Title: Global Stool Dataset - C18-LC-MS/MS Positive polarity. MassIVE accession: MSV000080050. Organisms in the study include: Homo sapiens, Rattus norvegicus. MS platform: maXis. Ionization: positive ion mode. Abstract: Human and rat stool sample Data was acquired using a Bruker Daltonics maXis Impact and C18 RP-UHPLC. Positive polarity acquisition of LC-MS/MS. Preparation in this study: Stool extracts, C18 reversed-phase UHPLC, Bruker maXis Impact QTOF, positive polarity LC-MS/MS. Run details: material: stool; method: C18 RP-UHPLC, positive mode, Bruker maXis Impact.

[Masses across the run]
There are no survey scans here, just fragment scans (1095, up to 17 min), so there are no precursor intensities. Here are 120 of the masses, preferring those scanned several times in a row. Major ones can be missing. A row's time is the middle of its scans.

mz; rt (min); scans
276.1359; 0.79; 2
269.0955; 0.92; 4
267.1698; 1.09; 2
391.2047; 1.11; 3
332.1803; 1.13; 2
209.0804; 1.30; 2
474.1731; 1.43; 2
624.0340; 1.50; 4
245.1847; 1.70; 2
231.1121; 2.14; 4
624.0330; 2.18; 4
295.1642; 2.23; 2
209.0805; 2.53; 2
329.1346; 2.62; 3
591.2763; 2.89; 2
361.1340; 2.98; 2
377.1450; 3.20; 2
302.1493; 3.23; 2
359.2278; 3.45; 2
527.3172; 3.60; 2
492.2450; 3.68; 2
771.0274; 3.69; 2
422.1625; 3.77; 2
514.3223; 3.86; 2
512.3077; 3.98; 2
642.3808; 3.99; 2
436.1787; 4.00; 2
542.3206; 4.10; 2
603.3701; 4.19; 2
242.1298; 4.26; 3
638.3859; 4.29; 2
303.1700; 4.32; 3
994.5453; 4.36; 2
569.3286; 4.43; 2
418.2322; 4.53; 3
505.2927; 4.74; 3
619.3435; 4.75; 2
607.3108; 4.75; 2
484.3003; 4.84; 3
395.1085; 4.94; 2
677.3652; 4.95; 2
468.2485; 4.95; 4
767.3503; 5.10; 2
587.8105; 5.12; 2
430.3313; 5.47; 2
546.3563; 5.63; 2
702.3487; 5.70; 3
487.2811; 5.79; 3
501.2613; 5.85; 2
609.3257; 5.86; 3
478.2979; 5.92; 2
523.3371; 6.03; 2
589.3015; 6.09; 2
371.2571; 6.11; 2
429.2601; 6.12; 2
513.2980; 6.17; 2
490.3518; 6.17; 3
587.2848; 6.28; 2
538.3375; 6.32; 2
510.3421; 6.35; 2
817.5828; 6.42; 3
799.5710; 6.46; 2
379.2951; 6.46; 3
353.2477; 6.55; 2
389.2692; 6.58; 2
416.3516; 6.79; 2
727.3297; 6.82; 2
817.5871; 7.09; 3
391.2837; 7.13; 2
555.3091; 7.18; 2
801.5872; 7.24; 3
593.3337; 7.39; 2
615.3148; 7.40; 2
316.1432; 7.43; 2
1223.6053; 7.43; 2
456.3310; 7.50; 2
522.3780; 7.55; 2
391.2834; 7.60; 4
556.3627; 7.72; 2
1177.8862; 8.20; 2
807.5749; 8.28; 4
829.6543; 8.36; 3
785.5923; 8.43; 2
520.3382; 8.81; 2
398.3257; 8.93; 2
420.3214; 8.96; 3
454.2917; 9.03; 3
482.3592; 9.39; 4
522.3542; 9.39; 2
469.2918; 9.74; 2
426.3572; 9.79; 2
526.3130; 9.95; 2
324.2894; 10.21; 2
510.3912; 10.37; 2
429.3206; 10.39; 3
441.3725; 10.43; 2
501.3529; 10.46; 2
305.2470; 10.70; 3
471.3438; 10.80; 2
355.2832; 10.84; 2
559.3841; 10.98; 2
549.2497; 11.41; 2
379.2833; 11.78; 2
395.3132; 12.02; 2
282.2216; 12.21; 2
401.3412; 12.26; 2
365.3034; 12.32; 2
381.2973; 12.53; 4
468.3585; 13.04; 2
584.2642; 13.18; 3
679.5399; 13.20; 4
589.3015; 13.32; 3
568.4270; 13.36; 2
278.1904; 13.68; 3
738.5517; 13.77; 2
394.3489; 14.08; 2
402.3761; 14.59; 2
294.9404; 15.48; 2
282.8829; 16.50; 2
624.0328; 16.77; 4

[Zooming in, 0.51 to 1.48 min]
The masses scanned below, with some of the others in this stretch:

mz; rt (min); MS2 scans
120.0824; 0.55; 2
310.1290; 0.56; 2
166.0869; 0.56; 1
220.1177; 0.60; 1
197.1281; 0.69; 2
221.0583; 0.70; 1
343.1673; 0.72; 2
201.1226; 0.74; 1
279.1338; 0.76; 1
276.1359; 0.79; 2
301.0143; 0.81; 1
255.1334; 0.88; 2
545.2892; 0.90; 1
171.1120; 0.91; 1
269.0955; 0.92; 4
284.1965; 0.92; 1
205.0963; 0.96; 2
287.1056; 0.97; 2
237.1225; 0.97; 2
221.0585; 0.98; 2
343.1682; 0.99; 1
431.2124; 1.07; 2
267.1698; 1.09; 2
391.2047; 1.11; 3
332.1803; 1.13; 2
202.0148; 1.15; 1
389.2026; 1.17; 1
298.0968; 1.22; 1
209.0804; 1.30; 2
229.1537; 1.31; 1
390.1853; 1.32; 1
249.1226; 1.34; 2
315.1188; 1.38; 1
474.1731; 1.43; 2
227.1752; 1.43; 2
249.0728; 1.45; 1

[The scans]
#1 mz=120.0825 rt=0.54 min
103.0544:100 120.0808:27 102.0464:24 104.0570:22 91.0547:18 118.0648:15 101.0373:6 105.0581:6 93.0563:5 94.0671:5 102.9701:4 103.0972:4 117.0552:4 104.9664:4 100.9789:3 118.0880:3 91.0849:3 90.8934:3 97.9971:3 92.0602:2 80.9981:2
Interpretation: Fragments with one fitting formula: 118.0648 C8H8N+, 103.0544 C8H7+, 91.0547 C7H7+. Commonly read as 91.0547 (benzyl or tropylium), though other structures fit. No confident formula. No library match.

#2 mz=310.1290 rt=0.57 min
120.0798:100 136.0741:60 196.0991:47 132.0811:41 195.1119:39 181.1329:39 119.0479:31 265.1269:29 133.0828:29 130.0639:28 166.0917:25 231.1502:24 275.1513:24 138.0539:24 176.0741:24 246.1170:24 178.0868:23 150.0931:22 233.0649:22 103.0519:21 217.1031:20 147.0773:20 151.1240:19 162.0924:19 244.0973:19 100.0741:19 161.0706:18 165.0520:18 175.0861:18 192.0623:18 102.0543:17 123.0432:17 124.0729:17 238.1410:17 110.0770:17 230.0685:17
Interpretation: Ion formula probably C15H20NO6+. This scan alone may not settle the call. Much of the strong signal is not assigned to this ion.

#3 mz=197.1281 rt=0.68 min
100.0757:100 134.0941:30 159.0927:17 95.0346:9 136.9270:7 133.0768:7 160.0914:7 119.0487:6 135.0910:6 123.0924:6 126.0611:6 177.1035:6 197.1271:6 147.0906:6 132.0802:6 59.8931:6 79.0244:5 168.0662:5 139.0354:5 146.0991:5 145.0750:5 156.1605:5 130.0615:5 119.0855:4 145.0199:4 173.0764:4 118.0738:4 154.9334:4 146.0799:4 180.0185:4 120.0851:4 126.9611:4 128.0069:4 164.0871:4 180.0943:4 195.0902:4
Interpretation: Likely formula C10H16N2O2 ([M+H]+, ion C10H17N2O2+). (p = 0.80).
Assigned peaks:
- 100.0757 = C5H10NO+ loss of C5H7NO
- 119.0487 = C8H7O+
- 119.0855 = C9H11+ loss of CH6N2O2
- 132.0802 = C9H10N+
- 135.0910 = C8H11N2+ loss of C2H6O2
- 145.0750 = C9H9N2+
- 147.0906 = C9H11N2+
- 197.1271 = C10H17N2O2+ (precursor)

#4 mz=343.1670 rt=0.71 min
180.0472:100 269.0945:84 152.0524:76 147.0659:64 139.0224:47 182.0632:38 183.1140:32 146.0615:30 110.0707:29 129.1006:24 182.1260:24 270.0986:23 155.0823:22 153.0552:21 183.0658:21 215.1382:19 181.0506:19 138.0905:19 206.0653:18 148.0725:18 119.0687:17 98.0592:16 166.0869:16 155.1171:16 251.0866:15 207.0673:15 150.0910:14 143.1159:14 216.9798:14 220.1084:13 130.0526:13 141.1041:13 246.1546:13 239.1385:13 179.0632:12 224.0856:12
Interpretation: Likely formula C16H26N2O4S ([M+H]+, ion C16H27N2O4S+). This scan alone may not settle the call. (p = 0.82).
Assigned peaks:
- 98.0592 = C5H8NO+
- 130.0526 = C8H6N2+•
- 138.0905 = C8H12NO+
- 150.0910 = C9H12NO+
- 152.0524 = C8H10NS+
- 155.1171 = C8H15N2O+
- 179.0632 = C9H11N2S+
- 180.0472 = C9H10NOS+
- 182.0632 = C9H12NOS+
- 207.0673 = C8H15O4S+
- 215.1382 = C10H19N2O3+
- 220.1084 = C13H16O3+•
- 224.0856 = C12H16O2S+•
- 239.1385 = C12H19N2O3+
- 269.0945 = C12H17N2O3S+ loss of C4H10O

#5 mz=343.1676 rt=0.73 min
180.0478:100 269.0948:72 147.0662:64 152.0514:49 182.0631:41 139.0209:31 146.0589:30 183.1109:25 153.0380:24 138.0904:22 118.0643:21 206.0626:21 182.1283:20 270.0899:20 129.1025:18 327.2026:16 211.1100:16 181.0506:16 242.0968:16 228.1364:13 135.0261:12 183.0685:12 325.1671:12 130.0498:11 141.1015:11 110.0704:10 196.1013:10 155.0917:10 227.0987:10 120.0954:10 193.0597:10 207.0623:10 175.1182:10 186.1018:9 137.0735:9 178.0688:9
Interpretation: Likely formula C16H26N2O4S ([M+H]+, ion C16H27N2O4S+). (p = 0.88). Likely class: Carboxylic acids and derivatives. This scan alone may not settle the call.
Assigned peaks:
- 118.0643 = C8H8N+
- 129.1025 = C6H13N2O+
- 130.0498 = C5H8NO3+
- 135.0261 = C8H7S+
- 137.0735 = C4H13N2OS+
- 138.0904 = C8H12NO+
- 139.0209 = C7H7OS+
- 141.1015 = C7H13N2O+
- 146.0589 = C9H8NO+
- 152.0514 = C8H10NS+
- 178.0688 = C10H12NS+
- 180.0478 = C9H10NOS+
- 182.0631 = C9H12NOS+
- 193.0597 = C9H9N2O3+
- 196.1013 = C10H16N2S+•
- 228.1364 = C15H18NO+
- 242.0968 = C12H18O3S+•
- 269.0948 = C12H17N2O3S+ loss of C4H10O
- 270.0899 = C13H18O4S+•

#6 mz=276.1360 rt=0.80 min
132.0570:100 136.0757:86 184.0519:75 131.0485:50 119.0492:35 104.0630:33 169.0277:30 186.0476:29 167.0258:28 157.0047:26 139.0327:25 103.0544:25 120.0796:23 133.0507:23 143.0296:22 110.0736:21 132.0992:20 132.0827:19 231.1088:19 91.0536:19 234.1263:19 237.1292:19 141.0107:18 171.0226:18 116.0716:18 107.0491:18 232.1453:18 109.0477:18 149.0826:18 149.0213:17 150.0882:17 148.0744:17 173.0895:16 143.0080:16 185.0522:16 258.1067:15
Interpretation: Neutral losses: CO2 to 232.1453. Fragments with one fitting formula: 136.0757 C8H10NO+, 120.0796 C8H10N+, 107.0491 C7H7O+, 103.0544 C8H7+, 91.0536 C7H7+. Commonly read as 136.0757 (tyrosine immonium), 120.0796 (phenylalanine immonium), 91.0536 (benzyl or tropylium), though other structures fit. Formula candidates: C12H23NO4P+ 0.21. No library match.

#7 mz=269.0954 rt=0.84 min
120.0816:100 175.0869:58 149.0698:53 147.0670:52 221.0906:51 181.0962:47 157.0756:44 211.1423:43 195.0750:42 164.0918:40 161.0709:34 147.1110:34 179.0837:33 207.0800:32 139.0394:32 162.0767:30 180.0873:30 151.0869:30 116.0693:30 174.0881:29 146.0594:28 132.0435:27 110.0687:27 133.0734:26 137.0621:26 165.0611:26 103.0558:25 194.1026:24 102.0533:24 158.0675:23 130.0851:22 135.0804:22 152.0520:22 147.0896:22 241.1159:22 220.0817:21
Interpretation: Neutral losses: CH4S to 221.0906. Fragments with one fitting formula: 139.0394 C7H7O3+, 135.0804 C9H11O+, 116.0693 C5H10NO2+. No confident formula. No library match.

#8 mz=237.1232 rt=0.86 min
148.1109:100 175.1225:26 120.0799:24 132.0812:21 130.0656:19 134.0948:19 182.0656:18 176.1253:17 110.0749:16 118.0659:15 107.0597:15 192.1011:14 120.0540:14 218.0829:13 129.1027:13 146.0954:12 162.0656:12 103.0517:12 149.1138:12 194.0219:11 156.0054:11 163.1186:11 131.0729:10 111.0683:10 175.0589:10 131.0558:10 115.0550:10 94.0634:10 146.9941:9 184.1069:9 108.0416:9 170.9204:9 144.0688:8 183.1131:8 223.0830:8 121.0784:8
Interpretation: Ion formula probably C12H17N2O3+. (p = 0.58).
Assigned peaks:
- 107.0597 = C6H7N2+
- 120.0799 = C8H10N+
- 129.1027 = C6H13N2O+
- 130.0656 = C9H8N+
- 131.0729 = C9H9N+•
- 132.0812 = C9H10N+
- 146.0954 = C10H12N+ loss of C2H5NO3
- 148.1109 = C10H14N+ loss of C2H3NO3
- 175.1225 = C11H15N2+ loss of CH2O3
- 183.1131 = C9H15N2O2+ loss of C3H2O
- 192.1011 = C11H14NO2+ loss of CH3NO

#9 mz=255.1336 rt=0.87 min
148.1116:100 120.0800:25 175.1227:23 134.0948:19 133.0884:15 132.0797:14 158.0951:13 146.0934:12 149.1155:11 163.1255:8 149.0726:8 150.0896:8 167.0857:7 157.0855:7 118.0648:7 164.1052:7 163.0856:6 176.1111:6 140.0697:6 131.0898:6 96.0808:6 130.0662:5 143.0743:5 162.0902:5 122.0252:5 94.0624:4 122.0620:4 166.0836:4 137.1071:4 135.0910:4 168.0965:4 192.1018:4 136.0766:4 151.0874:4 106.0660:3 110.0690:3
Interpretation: Likely formula C12H18N2O4 ([M+H]+, ion C12H19N2O4+). (p = 0.85).
Assigned peaks:
- 96.0808 = C6H10N+
- 118.0648 = C8H8N+
- 120.0800 = C8H10N+
- 132.0797 = C9H10N+
- 133.0884 = C9H11N+•
- 140.0697 = C7H10NO2+
- 148.1116 = C10H14N+
- 157.0855 = C8H13O3+ loss of C4H6N2O
- 158.0951 = C11H12N+
- 162.0902 = C10H12NO+ loss of C2H7NO3
- 163.0856 = C9H11N2O+ loss of C3H8O3
- 175.1227 = C11H15N2+ loss of CH4O4

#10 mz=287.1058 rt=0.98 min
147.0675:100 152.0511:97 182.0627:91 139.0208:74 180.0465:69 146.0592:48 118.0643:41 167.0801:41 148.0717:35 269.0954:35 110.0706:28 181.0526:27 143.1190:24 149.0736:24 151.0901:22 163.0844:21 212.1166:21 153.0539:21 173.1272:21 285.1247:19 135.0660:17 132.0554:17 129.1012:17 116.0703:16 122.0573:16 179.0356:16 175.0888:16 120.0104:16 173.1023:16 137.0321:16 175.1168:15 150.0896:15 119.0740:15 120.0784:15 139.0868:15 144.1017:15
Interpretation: Ion formula probably C12H19N2O4S+. (p = 0.56). Likely class: Benzene and substituted derivatives.
Assigned peaks:
- 116.0703 = C5H10NO2+
- 118.0643 = C8H8N+
- 120.0104 = C3H6NO2S+
- 129.1012 = C6H13N2O+
- 139.0208 = C7H7OS+
- 139.0868 = C7H11N2O+
- 144.1017 = C7H14NO2+
- 146.0592 = C9H8NO+
- 147.0675 = C9H9NO+•
- 151.0901 = C5H15N2OS+
- 167.0801 = C8H11N2O2+
- 173.1272 = C8H17N2O2+
- 175.0888 = C7H15N2OS+
- 179.0356 = C6H11O4S+
- 180.0465 = C9H10NOS+
- 182.0627 = C9H12NOS+
- 269.0954 = C12H17N2O3S+ loss of H2O

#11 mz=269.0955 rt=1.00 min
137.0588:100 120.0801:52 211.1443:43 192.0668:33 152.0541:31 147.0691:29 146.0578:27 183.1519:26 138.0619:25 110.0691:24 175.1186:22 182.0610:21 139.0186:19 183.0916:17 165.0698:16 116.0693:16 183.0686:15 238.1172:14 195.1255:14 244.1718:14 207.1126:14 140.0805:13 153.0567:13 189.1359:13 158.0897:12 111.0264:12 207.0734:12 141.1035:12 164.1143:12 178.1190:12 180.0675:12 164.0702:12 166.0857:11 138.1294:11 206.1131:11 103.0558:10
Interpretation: Ion formula probably C12H17N2O3S+. This scan alone may not settle the call.

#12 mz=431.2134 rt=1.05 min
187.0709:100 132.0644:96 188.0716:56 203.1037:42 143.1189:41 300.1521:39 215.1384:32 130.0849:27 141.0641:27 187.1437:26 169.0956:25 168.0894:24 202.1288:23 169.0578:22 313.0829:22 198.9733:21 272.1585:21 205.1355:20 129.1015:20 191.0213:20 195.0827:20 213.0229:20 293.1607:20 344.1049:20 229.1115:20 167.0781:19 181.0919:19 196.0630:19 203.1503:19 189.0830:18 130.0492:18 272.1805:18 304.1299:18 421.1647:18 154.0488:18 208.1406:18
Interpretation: Ion formula probably C18H31N4O8+. This scan alone may not settle the call. (p = 0.62).
Assigned peaks:
- 129.1015 = C6H13N2O+
- 130.0492 = C5H8NO3+
- 130.0849 = C6H12NO2+
- 132.0644 = C5H10NO3+
- 154.0488 = C7H8NO3+
- 168.0894 = C8H12N2O2+•
- 169.0956 = C8H13N2O2+
- 181.0919 = C4H13N4O4+
- 187.0709 = C7H11N2O4+
- 187.1437 = C9H19N2O2+
- 191.0213 = C9H5NO4+•
- 196.0630 = C12H8N2O+•
- 203.1037 = C11H13N3O+•
- 203.1503 = C8H19N4O2+
- 215.1384 = C10H19N2O3+
- 272.1585 = C12H22N3O4+
- 293.1607 = C14H21N4O3+

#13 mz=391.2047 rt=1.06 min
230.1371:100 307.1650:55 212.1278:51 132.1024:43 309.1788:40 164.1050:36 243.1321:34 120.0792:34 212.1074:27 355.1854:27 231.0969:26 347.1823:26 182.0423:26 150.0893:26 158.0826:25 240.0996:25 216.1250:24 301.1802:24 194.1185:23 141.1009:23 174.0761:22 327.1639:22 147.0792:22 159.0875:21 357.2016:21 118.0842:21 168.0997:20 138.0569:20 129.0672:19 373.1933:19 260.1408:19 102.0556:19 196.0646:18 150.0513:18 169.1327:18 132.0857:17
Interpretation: Neutral losses: H2O to 373.1933. Fragments with one fitting formula: 132.1024 C6H14NO2+, 102.0556 C4H8NO2+. No confident formula. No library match.

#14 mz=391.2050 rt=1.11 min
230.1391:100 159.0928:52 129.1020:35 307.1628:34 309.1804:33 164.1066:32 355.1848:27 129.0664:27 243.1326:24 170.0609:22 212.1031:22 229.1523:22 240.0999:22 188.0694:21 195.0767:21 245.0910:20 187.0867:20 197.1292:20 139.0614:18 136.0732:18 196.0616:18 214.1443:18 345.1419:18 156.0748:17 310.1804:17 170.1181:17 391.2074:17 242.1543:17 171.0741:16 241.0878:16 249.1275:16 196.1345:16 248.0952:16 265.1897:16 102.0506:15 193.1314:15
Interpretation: Likely formula C17H30N2O8 ([M+H]+, ion C17H31N2O8+). This scan alone may not settle the call. (p = 0.80).
Assigned peaks:
- 129.0664 = C5H9N2O2+
- 129.1020 = C6H13N2O+
- 139.0614 = C7H9NO2+•
- 164.1066 = C10H14NO+
- 170.1181 = C9H16NO2+
- 187.0867 = C11H11N2O+
- 188.0694 = C11H10NO2+
- 195.0767 = C9H11N2O3+
- 196.0616 = C12H8N2O+•
- 212.1031 = C11H16O4+•
- 214.1443 = C11H20NO3+
- 230.1391 = C11H20NO4+
- 240.0999 = C12H16O5+•
- 242.1543 = C16H20NO+
- 243.1326 = C11H19N2O4+
- 265.1897 = C15H25N2O2+
- 307.1628 = C16H23N2O4+
- 309.1804 = C16H25N2O4+
- 345.1419 = C15H23NO8+•
- 355.1848 = C17H27N2O6+ loss of 2 H2O
- 391.2074 = C17H31N2O8+ (precursor)
Chance of each structure for C17H30N2O8 [M+H]+:
- CC(C)CC(NCC(=O)C(O)C(O)C(O)CO)C(=O)N1CCCC1C(=O)O (in silico) (0.09)
- CCC(C)C(NCC(=O)C(O)C(O)C(O)CO)C(=O)N1CCCC1C(=O)O (in silico) (0.03)
- not listed (0.88)

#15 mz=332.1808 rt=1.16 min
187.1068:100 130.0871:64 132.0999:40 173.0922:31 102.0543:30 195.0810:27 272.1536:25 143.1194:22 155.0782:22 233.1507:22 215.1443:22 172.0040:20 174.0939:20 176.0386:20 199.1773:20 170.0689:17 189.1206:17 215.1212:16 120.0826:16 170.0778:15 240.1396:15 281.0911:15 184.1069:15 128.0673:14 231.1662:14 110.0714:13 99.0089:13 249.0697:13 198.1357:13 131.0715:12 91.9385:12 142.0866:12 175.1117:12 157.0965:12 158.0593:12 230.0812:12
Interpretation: Ion formula probably C14H26N3O6+. This scan alone may not settle the call.

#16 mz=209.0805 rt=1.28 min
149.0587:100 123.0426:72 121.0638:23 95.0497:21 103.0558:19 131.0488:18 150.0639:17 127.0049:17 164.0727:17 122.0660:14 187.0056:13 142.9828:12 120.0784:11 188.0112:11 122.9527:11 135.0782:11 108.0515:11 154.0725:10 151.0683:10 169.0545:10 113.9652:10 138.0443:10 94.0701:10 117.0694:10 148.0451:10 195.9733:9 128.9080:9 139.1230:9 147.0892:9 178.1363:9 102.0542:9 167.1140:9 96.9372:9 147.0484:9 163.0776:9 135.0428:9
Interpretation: Likely formula C11H12O4 ([M+H]+, ion C11H13O4+). (p = 0.84).
Assigned peaks:
- 95.0497 = C6H7O+
- 117.0694 = C9H9+ loss of C2H4O4
- 121.0638 = C8H9O+ loss of C3H4O3
- 123.0426 = C7H7O2+ loss of C4H6O2
- 131.0488 = C9H7O+ loss of C2H6O3
- 135.0428 = C8H7O2+ loss of C3H6O2
- 149.0587 = C9H9O2+ loss of C2H4O2
Chance of each structure for C11H12O4 [M+H]+:
- 5-(3,4-Dihydroxybenzyl)-4,5-dihydrofuran-2(3H)-one, O=C1CCC(Cc2ccc(O)c(O)c2)O1 (0.07)
- 4-[2-(3,4-dihydroxyphenyl)ethyl]oxetan-2-one, O=C1CC(CCc2ccc(O)c(O)c2)O1 (0.04)
- not listed (0.89)

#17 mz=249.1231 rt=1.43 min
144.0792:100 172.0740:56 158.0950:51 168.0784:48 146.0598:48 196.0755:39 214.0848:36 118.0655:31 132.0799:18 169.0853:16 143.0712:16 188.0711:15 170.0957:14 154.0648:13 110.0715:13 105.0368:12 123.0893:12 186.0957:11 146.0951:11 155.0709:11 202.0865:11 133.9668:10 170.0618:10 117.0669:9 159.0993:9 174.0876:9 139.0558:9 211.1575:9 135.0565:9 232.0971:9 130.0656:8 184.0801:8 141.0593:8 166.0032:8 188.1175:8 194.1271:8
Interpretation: Likely formula C13H16N2O3 ([M+H]+, ion C13H17N2O3+). (p = 0.77).
Assigned peaks:
- 118.0655 = C8H8N+
- 130.0656 = C9H8N+
- 132.0799 = C9H10N+
- 146.0598 = C9H8NO+
- 146.0951 = C10H12N+
- 154.0648 = C11H8N+
- 158.0950 = C11H12N+ loss of C2H5NO3
- 168.0784 = C9H12O3+•
- 169.0853 = C9H13O3+ loss of C4H4N2
- 170.0957 = C12H12N+ loss of CH5NO3
- 172.0740 = C11H10NO+ loss of C2H7NO2
- 188.0711 = C11H10NO2+ loss of C2H7NO
- 196.0755 = C13H10NO+ loss of 2 H2O + NH3
- 202.0865 = C12H12NO2+ loss of CH5NO
- 214.0848 = C13H12NO2+ loss of H2O + NH3
- 232.0971 = C13H14NO3+ loss of NH3
Chance of each structure for C13H16N2O3 [M+H]+:
- 2-amino-3-[2-(2-hydroxyethyl)-1H-indol-3-yl]propanoic acid, NC(Cc1c(CCO)[nH]c2ccccc12)C(=O)O (0.25)
- NC(CC12COCC1Nc1ccccc12)C(=O)O (0.06)
- NC(CC12CCOC1Nc1ccccc12)C(=O)O (0.04)
- NC(CC12OCCC1Nc1ccccc12)C(=O)O (0.04)
- not listed (0.61)

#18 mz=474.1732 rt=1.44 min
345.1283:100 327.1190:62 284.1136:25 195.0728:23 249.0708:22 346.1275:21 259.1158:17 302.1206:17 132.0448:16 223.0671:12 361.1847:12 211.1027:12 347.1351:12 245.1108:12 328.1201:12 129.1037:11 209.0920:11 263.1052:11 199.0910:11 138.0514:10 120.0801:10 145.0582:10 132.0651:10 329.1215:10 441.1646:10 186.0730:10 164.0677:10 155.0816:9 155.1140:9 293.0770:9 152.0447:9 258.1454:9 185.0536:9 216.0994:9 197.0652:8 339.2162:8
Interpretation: Likely formula C20H23N7O7 ([M+H]+, ion C20H24N7O7+). (p = 0.82).
Assigned peaks:
- 120.0801 = C8H10N+
- 132.0448 = C8H6NO+
- 132.0651 = C5H10NO3+
- 152.0447 = C6H6N3O2+
- 155.0816 = C7H11N2O2+
- 199.0910 = C5H15N2O6+
- 209.0920 = C10H13N2O3+
- 211.1027 = C5H15N4O5+
- 216.0994 = C9H10N7+
- 223.0671 = C5H11N4O6+
- 259.1158 = C12H19O6+
- 345.1283 = C15H17N6O4+
Chance of each structure for C20H23N7O7 [M+H]+:
- Folinic acid, Nc1nc(=O)c2c([nH]1)NCC(CNc1ccc(C(=O)NC(CCC(=O)O)C(=O)O)cc1)N2C=O (0.38)
- 10-Formyltetrahydrofolate, Nc1nc2c(c(=O)[nH]1)NC(CN(C=O)c1ccc(C(=O)NC(CCC(=O)O)C(=O)O)cc1)CN2 (0.20)
- CN1C(=O)c2nc(N)nc(=O)n2CC1CNc1ccc(C(=O)NC(CCC(=O)O)C(=O)O)cc1 (0.08)
- not listed (0.34)

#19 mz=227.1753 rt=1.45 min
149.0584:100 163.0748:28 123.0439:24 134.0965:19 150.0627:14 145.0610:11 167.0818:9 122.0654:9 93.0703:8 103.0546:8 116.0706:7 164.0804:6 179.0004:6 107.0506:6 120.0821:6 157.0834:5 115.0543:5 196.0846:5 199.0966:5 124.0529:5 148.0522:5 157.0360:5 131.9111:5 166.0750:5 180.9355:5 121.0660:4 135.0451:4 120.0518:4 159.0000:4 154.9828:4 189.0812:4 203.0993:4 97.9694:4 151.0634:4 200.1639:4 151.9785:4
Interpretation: Fragments with one fitting formula: 116.0706 C5H10NO2+, 93.0703 C7H9+. No confident formula. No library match.

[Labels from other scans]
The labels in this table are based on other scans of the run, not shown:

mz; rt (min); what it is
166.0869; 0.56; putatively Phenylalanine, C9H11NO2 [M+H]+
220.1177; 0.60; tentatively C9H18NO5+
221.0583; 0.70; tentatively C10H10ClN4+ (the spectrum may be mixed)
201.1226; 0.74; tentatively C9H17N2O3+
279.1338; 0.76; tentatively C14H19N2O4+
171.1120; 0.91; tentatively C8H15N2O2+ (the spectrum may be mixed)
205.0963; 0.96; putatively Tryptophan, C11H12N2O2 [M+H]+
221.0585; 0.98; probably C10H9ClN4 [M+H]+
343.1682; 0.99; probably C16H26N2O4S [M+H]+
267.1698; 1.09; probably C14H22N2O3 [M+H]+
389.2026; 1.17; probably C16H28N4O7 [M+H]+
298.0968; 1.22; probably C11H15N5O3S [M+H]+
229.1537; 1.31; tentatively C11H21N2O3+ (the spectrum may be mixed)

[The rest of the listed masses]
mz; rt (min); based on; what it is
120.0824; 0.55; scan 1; not assigned
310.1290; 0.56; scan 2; tentatively C15H20NO6+ (the spectrum may be mixed)
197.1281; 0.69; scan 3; probably C10H16N2O2 [M+H]+
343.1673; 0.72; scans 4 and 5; probably C16H26N2O4S [M+H]+
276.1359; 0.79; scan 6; not assigned
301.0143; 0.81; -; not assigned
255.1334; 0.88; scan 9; probably C12H18N2O4 [M+H]+
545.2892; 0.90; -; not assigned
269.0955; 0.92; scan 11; tentatively C12H17N2O3S+
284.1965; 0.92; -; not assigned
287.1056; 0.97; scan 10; tentatively C12H19N2O4S+
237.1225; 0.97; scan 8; tentatively C12H17N2O3+
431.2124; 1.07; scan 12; tentatively C18H31N4O8+
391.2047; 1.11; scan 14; probably C17H30N2O8 [M+H]+
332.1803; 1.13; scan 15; tentatively C14H26N3O6+
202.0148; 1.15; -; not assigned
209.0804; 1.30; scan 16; probably C11H12O4 [M+H]+
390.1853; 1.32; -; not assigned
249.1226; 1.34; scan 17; probably C13H16N2O3 [M+H]+
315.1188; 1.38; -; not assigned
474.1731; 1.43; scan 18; probably C20H23N7O7 [M+H]+
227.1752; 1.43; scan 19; not assigned
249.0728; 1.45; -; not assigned